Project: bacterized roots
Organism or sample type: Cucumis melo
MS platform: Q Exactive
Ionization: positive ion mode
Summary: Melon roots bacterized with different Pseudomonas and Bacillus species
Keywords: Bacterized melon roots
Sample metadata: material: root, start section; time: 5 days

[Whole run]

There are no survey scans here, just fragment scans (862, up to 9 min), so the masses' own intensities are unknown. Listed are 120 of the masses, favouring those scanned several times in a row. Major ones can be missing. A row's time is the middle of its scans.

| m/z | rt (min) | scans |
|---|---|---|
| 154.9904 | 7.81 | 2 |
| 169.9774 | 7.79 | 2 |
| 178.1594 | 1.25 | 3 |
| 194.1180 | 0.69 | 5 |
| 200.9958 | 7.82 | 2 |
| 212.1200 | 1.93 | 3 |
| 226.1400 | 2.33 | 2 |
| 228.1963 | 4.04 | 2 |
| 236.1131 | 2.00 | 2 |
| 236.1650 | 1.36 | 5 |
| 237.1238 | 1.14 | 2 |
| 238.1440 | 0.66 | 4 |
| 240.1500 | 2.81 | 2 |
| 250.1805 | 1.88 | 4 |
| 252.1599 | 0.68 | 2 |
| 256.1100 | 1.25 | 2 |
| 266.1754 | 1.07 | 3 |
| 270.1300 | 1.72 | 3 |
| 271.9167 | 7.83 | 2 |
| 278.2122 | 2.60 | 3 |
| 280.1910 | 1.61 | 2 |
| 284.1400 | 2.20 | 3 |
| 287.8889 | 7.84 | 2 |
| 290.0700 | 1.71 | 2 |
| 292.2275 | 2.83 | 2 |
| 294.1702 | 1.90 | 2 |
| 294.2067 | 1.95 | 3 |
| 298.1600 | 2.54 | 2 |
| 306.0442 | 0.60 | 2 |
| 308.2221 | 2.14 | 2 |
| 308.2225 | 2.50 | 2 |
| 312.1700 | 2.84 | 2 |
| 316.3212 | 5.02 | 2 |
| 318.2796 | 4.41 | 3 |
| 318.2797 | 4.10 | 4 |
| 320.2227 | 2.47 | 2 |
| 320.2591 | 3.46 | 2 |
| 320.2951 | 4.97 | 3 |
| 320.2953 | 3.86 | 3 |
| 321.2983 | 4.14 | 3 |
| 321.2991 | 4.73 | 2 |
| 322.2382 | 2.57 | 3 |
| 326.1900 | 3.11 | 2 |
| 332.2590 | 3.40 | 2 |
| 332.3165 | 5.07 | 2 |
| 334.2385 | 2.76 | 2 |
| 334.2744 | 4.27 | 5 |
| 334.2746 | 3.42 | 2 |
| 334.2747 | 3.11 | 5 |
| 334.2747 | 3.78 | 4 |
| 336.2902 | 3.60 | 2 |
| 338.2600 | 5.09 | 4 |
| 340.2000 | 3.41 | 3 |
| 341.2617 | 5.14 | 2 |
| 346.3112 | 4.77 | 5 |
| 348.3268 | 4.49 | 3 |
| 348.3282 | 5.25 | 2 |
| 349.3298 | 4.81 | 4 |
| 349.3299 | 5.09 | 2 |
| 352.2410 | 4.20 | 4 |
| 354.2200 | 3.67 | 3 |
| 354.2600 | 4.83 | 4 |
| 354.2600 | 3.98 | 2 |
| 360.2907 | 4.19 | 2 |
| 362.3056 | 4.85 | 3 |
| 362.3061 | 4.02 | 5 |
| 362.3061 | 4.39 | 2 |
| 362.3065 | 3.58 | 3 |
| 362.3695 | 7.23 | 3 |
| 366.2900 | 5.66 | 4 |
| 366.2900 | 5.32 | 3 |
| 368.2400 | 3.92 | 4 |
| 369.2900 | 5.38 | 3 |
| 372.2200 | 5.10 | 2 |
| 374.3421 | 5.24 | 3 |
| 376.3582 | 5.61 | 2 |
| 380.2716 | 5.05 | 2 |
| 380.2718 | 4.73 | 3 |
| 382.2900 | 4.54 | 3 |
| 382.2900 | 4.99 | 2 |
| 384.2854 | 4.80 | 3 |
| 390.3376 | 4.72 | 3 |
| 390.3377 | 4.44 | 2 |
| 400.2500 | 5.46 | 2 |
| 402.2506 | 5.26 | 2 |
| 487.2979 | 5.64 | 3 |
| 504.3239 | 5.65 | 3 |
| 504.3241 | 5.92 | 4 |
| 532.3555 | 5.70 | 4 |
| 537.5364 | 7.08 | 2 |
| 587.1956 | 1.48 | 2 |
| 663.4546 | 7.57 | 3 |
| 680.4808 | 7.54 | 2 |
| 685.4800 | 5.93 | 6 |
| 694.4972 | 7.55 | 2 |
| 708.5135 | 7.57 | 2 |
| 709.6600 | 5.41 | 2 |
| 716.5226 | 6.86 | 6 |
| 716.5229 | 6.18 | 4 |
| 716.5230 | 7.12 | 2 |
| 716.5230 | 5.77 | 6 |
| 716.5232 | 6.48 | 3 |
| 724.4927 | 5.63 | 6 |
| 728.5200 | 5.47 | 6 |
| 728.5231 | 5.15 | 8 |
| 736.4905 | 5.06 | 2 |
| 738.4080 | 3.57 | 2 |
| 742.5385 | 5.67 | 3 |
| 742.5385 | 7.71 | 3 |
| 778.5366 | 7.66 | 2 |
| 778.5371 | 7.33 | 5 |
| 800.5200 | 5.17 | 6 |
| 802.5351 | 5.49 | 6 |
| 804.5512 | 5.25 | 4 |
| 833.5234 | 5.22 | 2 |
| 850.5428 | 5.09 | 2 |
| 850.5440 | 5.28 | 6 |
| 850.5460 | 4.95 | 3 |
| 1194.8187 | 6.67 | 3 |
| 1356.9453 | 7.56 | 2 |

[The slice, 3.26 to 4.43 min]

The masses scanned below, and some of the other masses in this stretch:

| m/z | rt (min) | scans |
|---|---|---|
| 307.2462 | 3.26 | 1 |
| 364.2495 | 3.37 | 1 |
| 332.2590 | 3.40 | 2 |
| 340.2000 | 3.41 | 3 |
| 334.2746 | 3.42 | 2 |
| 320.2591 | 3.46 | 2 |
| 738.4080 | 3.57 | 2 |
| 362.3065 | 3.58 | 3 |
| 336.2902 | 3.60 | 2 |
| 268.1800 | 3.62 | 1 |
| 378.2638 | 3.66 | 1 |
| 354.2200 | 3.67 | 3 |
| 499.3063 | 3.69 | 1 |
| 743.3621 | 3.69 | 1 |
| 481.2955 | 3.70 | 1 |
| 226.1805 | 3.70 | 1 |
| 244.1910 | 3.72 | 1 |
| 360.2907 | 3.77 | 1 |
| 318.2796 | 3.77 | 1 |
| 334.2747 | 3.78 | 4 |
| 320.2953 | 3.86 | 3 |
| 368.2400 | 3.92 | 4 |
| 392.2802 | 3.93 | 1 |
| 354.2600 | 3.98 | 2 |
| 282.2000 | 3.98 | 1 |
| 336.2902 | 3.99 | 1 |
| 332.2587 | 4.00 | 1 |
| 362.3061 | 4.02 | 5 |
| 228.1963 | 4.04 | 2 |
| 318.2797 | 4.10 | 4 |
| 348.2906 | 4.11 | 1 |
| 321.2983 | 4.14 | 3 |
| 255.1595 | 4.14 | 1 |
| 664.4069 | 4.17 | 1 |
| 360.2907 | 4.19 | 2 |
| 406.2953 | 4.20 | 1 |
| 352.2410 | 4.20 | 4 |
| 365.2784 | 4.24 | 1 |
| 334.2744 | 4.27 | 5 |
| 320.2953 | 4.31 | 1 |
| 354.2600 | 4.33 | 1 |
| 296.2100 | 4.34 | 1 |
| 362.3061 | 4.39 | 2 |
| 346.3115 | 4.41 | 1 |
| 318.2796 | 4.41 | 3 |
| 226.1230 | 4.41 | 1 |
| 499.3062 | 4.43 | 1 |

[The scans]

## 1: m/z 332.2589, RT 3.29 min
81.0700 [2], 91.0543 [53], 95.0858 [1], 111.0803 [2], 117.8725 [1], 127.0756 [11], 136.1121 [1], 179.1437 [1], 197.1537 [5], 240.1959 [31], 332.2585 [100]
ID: Ion formula C21H34NO2+; adduct and structure open. (p = 1.00).
Annotated peaks: 332.2585 C21H34NO2+ (precursor); 240.1959 C14H26NO2+ (loss of C7H8); 197.1537 C12H21O2+; 127.0756 C7H11O2+; 91.0543 C7H7+; 81.0700 C6H9+

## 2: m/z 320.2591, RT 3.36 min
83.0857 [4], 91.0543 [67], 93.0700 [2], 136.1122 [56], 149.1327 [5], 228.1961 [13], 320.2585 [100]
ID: C20H34NO2+; most likely C20H33NO2 as [M+H]+. No structure assigned. (p = 0.83).
Annotated peaks: 320.2585 C20H34NO2+ (precursor); 228.1961 C13H26NO2+ (loss of C7H8); 149.1327 C11H17+; 136.1122 C9H14N+; 91.0543 C7H7+; 83.0857 C6H11+

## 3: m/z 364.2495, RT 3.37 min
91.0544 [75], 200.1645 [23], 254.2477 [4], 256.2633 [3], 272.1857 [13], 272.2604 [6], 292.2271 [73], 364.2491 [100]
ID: Tentative composition C21H34NO4+. (p = 0.84).
Annotated peaks: 364.2491 C21H34NO4+ (precursor); 292.2271 C18H30NO2+ (loss of C3H4O2); 272.1857 C14H26NO4+ (loss of C7H8); 200.1645 C11H22NO2+; 91.0544 C7H7+

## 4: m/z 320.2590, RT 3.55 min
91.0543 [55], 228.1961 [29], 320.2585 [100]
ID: C20H34NO2+; most likely C20H34NO2 as [M]+. No structure assigned. (p = 0.85). Class: Benzene and substituted derivatives.
Possible structures for C20H34NO2 [M]+ (probability): C[N+](C)(CCCCCCCCCCC(=O)O)Cc1ccccc1 (in silico) 0.16; other 0.84
Annotated peaks: 320.2585 C20H34NO2+ (precursor); 228.1961 C13H26NO2+ (loss of C7H8); 91.0543 C7H7+

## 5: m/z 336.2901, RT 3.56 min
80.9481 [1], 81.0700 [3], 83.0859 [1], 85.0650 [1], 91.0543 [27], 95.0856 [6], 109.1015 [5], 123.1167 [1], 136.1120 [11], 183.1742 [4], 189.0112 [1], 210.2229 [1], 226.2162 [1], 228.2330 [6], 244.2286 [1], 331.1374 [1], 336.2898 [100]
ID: Ion formula C21H38NO2+; adduct and structure open. (p = 0.99). Class: Benzene and substituted derivatives.
Annotated peaks: 336.2898 C21H38NO2+ (precursor); 228.2330 C14H30NO+; 226.2162 C14H28NO+; 210.2229 C14H28N+; 183.1742 C12H23O+; 136.1120 C9H14N+; 123.1167 C9H15+; 109.1015 C8H13+; 95.0856 C7H11+; 91.0543 C7H7+; 85.0650 C5H9O+; 83.0859 C6H11+; 81.0700 C6H9+

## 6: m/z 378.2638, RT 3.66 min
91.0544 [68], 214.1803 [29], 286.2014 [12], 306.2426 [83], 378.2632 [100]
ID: Tentative composition C22H36NO4+. (p = 0.87).
Annotated peaks: 378.2632 C22H36NO4+ (precursor); 306.2426 C19H32NO2+ (loss of C3H4O2); 286.2014 C15H28NO4+ (loss of C7H8); 214.1803 C12H24NO2+; 91.0544 C7H7+

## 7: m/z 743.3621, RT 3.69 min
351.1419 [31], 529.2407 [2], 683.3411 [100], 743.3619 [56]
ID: [M+Na]+ of C38H56O13; probably Cucurbitacin B 2-O-beta-D-glucoside, CC(=O)OC(C)(C)C=CC(=O)C(C)(O)C1C(O)CC2(C)C3CC=C4C(CC(OC5OC(CO)C(O)C(O)C5O)C(=O)C4(C)C)C3(C)C(=O)CC12C or a near isomer. (p = 0.87). Class: Steroids and steroid derivatives.
Possible structures for C38H56O13 [M+Na]+ (probability): Cucurbitacin B 2-O-beta-D-glucoside, CC(=O)OC(C)(C)C=CC(=O)C(C)(O)C1C(O)CC2(C)C3CC=C4C(CC(OC5OC(CO)C(O)C(O)C5O)C(=O)C4(C)C)C3(C)C(=O)CC12C 0.49; CC(=O)OC(C)(C)C=CC(=O)C(C)(O)C1C(OC2OC(CO)C(O)C(O)C2O)CC2(C)C3CC=C4C(CC(O)C(=O)C4(C)C)C3(C)C(=O)CC12C 0.05; CC(=O)OC(C)(C)C=CC(=O)C(C)(O)C1C(O)CC2(C)C3CC=C4C(CC5OC6OC(CO)C(O)C(O)C6OC5(O)C4(C)C)C3(C)C(=O)CC12C 0.05; other 0.41
Annotated peaks: 743.3619 C38H56NaO13+ (precursor); 683.3411 C36H52NaO11+ (loss of C2H4O2); 351.1419 C16H24NaO7+

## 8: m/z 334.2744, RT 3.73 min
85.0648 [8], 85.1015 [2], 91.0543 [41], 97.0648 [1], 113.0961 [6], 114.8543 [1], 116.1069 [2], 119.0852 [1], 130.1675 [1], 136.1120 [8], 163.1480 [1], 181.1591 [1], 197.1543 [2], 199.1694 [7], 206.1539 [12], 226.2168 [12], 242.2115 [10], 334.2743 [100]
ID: Ion formula C21H36NO2+; adduct and structure open. (p = 0.99).
Annotated peaks: 334.2743 C21H36NO2+ (precursor); 242.2115 C14H28NO2+ (loss of C7H8); 226.2168 C14H28NO+; 206.1539 C13H20NO+; 199.1694 C12H23O2+; 136.1120 C9H14N+; 116.1069 C6H14NO+; 113.0961 C7H13O+; 91.0543 C7H7+; 85.1015 C6H13+; 85.0648 C5H9O+

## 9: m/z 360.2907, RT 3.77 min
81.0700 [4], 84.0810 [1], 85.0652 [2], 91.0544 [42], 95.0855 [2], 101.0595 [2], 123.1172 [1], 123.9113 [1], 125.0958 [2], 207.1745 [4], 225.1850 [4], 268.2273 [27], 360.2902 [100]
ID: Ion formula C23H38NO2+; adduct and structure open. (p = 1.00). Class: Benzene and substituted derivatives.
Annotated peaks: 360.2902 C23H38NO2+ (precursor); 268.2273 C16H30NO2+ (loss of C7H8); 225.1850 C14H25O2+; 207.1745 C14H23O+; 95.0855 C7H11+; 91.0544 C7H7+; 85.0652 C5H9O+; 81.0700 C6H9+

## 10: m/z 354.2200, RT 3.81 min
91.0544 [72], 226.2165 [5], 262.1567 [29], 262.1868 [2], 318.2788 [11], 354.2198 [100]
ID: Tentative composition C20H33ClNO2+. This scan alone may not settle the call. (p = 0.70).
Annotated peaks: 354.2198 C20H33ClNO2+ (precursor); 262.1567 C13H25ClNO2+ (loss of C7H8); 226.2165 C14H28NO+; 91.0544 C7H7+

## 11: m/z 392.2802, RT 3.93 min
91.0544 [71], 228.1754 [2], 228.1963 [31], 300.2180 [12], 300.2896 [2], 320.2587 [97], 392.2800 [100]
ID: Tentative composition C23H38NO4+. (p = 0.88).
Annotated peaks: 392.2800 C23H38NO4+ (precursor); 320.2587 C20H34NO2+ (loss of C3H4O2); 300.2180 C16H30NO4+ (loss of C7H8); 228.1963 C13H26NO2+; 91.0544 C7H7+

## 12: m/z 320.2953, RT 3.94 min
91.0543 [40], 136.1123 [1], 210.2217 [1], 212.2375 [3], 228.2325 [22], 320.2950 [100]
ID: C21H38NO+; most likely C21H38NO as [M]+. No structure assigned. (p = 0.92).
Annotated peaks: 320.2950 C21H38NO+ (precursor); 228.2325 C14H30NO+ (loss of C7H8); 212.2375 C14H30N+; 91.0543 C7H7+

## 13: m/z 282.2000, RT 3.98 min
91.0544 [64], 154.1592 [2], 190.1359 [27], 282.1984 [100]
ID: Tentative composition C17H29ClN+. (p = 0.52). Class: Benzene and substituted derivatives.
Annotated peaks: 282.1984 C17H29ClN+ (precursor); 190.1359 C10H21ClN+ (loss of C7H8); 91.0544 C7H7+

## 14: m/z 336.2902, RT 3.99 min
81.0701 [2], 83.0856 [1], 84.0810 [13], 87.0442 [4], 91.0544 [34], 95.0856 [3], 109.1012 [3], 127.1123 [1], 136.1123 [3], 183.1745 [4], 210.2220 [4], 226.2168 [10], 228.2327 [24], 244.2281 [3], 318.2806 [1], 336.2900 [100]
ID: Ion formula C21H38NO2+; adduct and structure open. (p = 1.00). Class: Benzene and substituted derivatives.
Annotated peaks: 336.2900 C21H38NO2+ (precursor); 244.2281 C14H30NO2+ (loss of C7H8); 228.2327 C14H30NO+; 226.2168 C14H28NO+; 210.2220 C14H28N+; 183.1745 C12H23O+; 136.1123 C9H14N+; 109.1012 C8H13+; 95.0856 C7H11+; 91.0544 C7H7+; 87.0442 C4H7O2+; 84.0810 C5H10N+; 81.0701 C6H9+

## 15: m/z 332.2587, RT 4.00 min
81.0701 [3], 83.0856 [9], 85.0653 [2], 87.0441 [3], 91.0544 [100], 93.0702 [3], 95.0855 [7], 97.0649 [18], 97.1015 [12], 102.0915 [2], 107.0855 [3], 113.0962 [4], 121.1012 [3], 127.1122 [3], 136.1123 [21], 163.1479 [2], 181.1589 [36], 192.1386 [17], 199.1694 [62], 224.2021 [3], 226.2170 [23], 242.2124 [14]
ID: Ion formula C21H34NO2+; adduct and structure open. (p = 0.93).
Annotated peaks: 242.2124 C14H28NO2+ (loss of C7H6); 226.2170 C14H28NO+; 199.1694 C12H23O2+; 192.1386 C12H18NO+; 181.1589 C12H21O+; 136.1123 C9H14N+; 97.1015 C7H13+; 97.0649 C6H9O+; 95.0855 C7H11+; 91.0544 C7H7+; 83.0856 C6H11+

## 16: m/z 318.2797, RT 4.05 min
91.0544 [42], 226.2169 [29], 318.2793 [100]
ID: C21H36NO+; most likely C21H36NO as [M]+. No structure assigned. (p = 0.88). Class: Benzene and substituted derivatives.
Possible structures for C21H36NO [M]+ (probability): CC(=O)CCCCCCCCCC[N+](C)(C)Cc1ccccc1 (in silico) 0.21; other 0.79
Annotated peaks: 318.2793 C21H36NO+ (precursor); 226.2169 C14H28NO+ (loss of C7H8); 91.0544 C7H7+

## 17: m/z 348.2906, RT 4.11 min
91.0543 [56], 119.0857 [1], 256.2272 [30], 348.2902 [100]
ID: C22H38NO2+; most likely C22H38NO2 as [M]+. No structure assigned. (p = 0.87).
Possible structures for C22H38NO2 [M]+ (probability): C[N+](C)(CCCCCCCCCCCCC(=O)O)Cc1ccccc1 (in silico) 0.14; other 0.86
Annotated peaks: 348.2902 C22H38NO2+ (precursor); 256.2272 C15H30NO2+ (loss of C7H8); 91.0543 C7H7+

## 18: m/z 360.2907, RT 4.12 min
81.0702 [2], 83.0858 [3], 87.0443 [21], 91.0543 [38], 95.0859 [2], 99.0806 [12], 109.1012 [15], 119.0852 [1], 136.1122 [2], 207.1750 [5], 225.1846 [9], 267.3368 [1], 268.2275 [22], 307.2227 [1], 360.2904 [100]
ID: C23H38NO2+; most likely C23H38NO2 as [M]+. No structure assigned. (p = 0.74). Class: Benzene and substituted derivatives.
Annotated peaks: 360.2904 C23H38NO2+ (precursor); 268.2275 C16H30NO2+ (loss of C7H8); 225.1846 C14H25O2+; 207.1750 C14H23O+; 136.1122 C9H14N+; 109.1012 C8H13+; 99.0806 C6H11O+; 95.0859 C7H11+; 91.0543 C7H7+; 87.0443 C4H7O2+; 83.0858 C6H11+; 81.0702 C6H9+

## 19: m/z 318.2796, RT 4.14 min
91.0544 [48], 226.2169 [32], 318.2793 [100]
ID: C21H36NO+; most likely C21H36NO as [M]+. No structure assigned. (p = 0.93).
Possible structures for C21H36NO [M]+ (probability): CC(=O)CCCCCCCCCC[N+](C)(C)Cc1ccccc1 (in silico) 0.23; other 0.77
Annotated peaks: 318.2793 C21H36NO+ (precursor); 226.2169 C14H28NO+ (loss of C7H8); 91.0544 C7H7+

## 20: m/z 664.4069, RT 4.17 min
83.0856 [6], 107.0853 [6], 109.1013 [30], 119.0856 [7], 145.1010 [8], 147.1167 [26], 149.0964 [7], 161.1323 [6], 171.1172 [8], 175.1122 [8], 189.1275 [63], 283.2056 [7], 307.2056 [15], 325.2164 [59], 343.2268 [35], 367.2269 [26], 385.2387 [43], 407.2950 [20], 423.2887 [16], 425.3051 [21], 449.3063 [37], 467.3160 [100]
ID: C36H58NO10+; most likely C36H54O10 as [M+NH4]+. No structure assigned. (p = 0.89). Class: Steroids and steroid derivatives.
Possible structures for C36H54O10 [M+NH4]+ (probability): CC(C)=CC1CC(C)(O)C2C(CC3(C)C4CC=C5C(CC(OC6OC(CO)C(O)C(O)C6O)C(=O)C5(C)C)C4(C)C(=O)CC23C)O1 (in silico) 0.12; other 0.88
Annotated peaks: 467.3160 C30H43O4+; 425.3051 C28H41O3+; 423.2887 C28H39O3+; 407.2950 C28H39O2+; 385.2387 C24H33O4+; 367.2269 C24H31O3+; 343.2268 C22H31O3+; 325.2164 C22H29O2+; 307.2056 C22H27O+; 283.2056 C20H27O+; 189.1275 C13H17O+; 175.1122 C12H15O+; 171.1172 C13H15+; 161.1323 C12H17+; 149.0964 C10H13O+; 147.1167 C11H15+; 145.1010 C11H13+; 119.0856 C9H11+; 109.1013 C8H13+; 107.0853 C8H11+; 83.0856 C6H11+

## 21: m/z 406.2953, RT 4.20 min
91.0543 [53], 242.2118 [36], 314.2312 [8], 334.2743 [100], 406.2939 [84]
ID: Ion formula C24H40NO4+; adduct and structure open. (p = 0.93).
Annotated peaks: 406.2939 C24H40NO4+ (precursor); 334.2743 C21H36NO2+ (loss of C3H4O2); 314.2312 C17H32NO4+ (loss of C7H8); 242.2118 C14H28NO2+; 91.0543 C7H7+

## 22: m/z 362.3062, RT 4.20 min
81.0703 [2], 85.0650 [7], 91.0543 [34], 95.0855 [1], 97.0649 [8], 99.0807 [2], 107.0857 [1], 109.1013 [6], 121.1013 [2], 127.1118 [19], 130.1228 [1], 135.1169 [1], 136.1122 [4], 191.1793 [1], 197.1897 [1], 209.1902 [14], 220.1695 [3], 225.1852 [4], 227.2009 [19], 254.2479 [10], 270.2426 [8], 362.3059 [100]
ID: Ion formula C23H40NO2+; adduct and structure open. (p = 1.00). Class: Benzene and substituted derivatives.
Annotated peaks: 362.3059 C23H40NO2+ (precursor); 270.2426 C16H32NO2+ (loss of C7H8); 254.2479 C16H32NO+; 227.2009 C14H27O2+; 225.1852 C14H25O2+; 220.1695 C14H22NO+; 209.1902 C14H25O+; 136.1122 C9H14N+; 127.1118 C8H15O+; 121.1013 C9H13+; 109.1013 C8H13+; 99.0807 C6H11O+; 97.0649 C6H9O+; 91.0543 C7H7+; 85.0650 C5H9O+; 81.0703 C6H9+

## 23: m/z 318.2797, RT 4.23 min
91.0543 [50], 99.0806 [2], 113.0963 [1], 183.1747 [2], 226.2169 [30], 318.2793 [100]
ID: Ion formula C21H36NO+; adduct and structure open. (p = 1.00). Class: Benzene and substituted derivatives.
Annotated peaks: 318.2793 C21H36NO+ (precursor); 226.2169 C14H28NO+ (loss of C7H8); 183.1747 C12H23O+; 91.0543 C7H7+

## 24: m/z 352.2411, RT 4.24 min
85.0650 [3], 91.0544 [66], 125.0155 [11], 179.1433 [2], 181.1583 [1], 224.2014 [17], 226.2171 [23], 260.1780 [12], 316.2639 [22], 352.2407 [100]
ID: Precursor loses HCl to 316.2639. Low-mass fragments fit 91.0544 C7H7+, 85.0650 C5H9O+. Commonly read as 91.0544 (benzyl or tropylium), though other structures fit. No formula scored well. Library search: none.

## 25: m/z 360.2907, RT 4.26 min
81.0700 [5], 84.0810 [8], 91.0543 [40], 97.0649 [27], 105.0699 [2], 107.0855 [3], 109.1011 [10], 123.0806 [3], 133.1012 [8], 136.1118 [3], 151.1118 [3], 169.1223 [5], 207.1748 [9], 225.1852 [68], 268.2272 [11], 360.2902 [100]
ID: Ion formula C23H38NO2+; adduct and structure open. (p = 0.99). Class: Benzene and substituted derivatives.
Annotated peaks: 360.2902 C23H38NO2+ (precursor); 268.2272 C16H30NO2+ (loss of C7H8); 225.1852 C14H25O2+; 207.1748 C14H23O+; 169.1223 C10H17O2+; 151.1118 C10H15O+; 133.1012 C10H13+; 123.0806 C8H11O+; 109.1011 C8H13+; 107.0855 C8H11+; 97.0649 C6H9O+; 91.0543 C7H7+; 84.0810 C5H10N+; 81.0700 C6H9+

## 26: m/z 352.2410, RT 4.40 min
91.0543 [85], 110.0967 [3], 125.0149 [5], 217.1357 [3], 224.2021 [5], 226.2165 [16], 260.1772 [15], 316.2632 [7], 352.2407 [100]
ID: Low-mass fragments fit 91.0543 C7H7+. Commonly read as 91.0543 (benzyl or tropylium), though other structures fit. Formula candidates: C21H35ClNO+, score 0.08. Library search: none.

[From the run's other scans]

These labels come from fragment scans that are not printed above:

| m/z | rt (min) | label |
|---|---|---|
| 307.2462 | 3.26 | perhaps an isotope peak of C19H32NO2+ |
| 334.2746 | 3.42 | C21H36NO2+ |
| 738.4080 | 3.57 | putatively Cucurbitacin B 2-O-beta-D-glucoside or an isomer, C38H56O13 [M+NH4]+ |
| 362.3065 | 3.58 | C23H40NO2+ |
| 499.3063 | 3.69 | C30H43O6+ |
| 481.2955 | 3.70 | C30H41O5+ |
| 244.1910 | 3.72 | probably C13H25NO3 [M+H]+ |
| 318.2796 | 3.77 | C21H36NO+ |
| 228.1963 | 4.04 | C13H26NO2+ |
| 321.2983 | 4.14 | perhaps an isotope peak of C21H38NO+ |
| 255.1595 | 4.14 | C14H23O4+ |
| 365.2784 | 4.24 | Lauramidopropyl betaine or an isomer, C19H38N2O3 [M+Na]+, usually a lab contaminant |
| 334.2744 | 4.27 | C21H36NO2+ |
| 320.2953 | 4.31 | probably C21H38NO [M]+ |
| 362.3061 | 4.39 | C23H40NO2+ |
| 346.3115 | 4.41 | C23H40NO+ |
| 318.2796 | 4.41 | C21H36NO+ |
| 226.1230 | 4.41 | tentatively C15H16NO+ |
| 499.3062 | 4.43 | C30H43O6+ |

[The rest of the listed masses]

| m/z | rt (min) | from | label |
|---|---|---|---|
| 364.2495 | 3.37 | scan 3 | tentatively C21H34NO4+ |
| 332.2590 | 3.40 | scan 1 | C21H34NO2+ |
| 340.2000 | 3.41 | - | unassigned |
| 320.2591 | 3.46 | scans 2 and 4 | probably C20H33NO2 [M+H]+ |
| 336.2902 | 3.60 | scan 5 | C21H38NO2+ |
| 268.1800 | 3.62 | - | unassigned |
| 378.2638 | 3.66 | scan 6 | tentatively C22H36NO4+ |
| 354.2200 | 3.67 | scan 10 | tentatively C20H33ClNO2+ |
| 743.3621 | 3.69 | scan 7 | likely Cucurbitacin B 2-O-beta-D-glucoside or an isomer, C38H56O13 [M+Na]+ |
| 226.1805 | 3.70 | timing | probably [M+H-H2O]+ of the molecule that gives 244.1910 (C13H25NO3) |
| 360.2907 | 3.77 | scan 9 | C23H38NO2+ |
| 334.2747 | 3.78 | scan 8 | C21H36NO2+ |
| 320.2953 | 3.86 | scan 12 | probably C21H38NO [M]+ |
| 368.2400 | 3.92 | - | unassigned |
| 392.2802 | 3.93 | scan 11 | tentatively C23H38NO4+ |
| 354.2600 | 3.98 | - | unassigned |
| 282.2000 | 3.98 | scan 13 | tentatively C17H29ClN+ |
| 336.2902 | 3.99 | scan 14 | C21H38NO2+ |
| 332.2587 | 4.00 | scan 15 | C21H34NO2+ |
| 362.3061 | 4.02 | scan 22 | C23H40NO2+ |
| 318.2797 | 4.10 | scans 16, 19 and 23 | probably C21H36NO [M]+ |
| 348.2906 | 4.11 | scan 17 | probably C22H38NO2 [M]+ |
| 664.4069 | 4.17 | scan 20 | probably C36H54O10 [M+NH4]+ |
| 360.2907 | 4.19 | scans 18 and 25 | probably C23H38NO2 [M]+ |
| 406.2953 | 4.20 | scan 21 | C24H40NO4+ |
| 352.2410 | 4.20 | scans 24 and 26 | unassigned |
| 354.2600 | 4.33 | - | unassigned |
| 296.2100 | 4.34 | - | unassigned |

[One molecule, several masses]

- At 3.72 min, 2 masses probably come from one molecule, C13H25NO3: 244.1910 [M+H]+ and 226.1805 [M+H-H2O]+.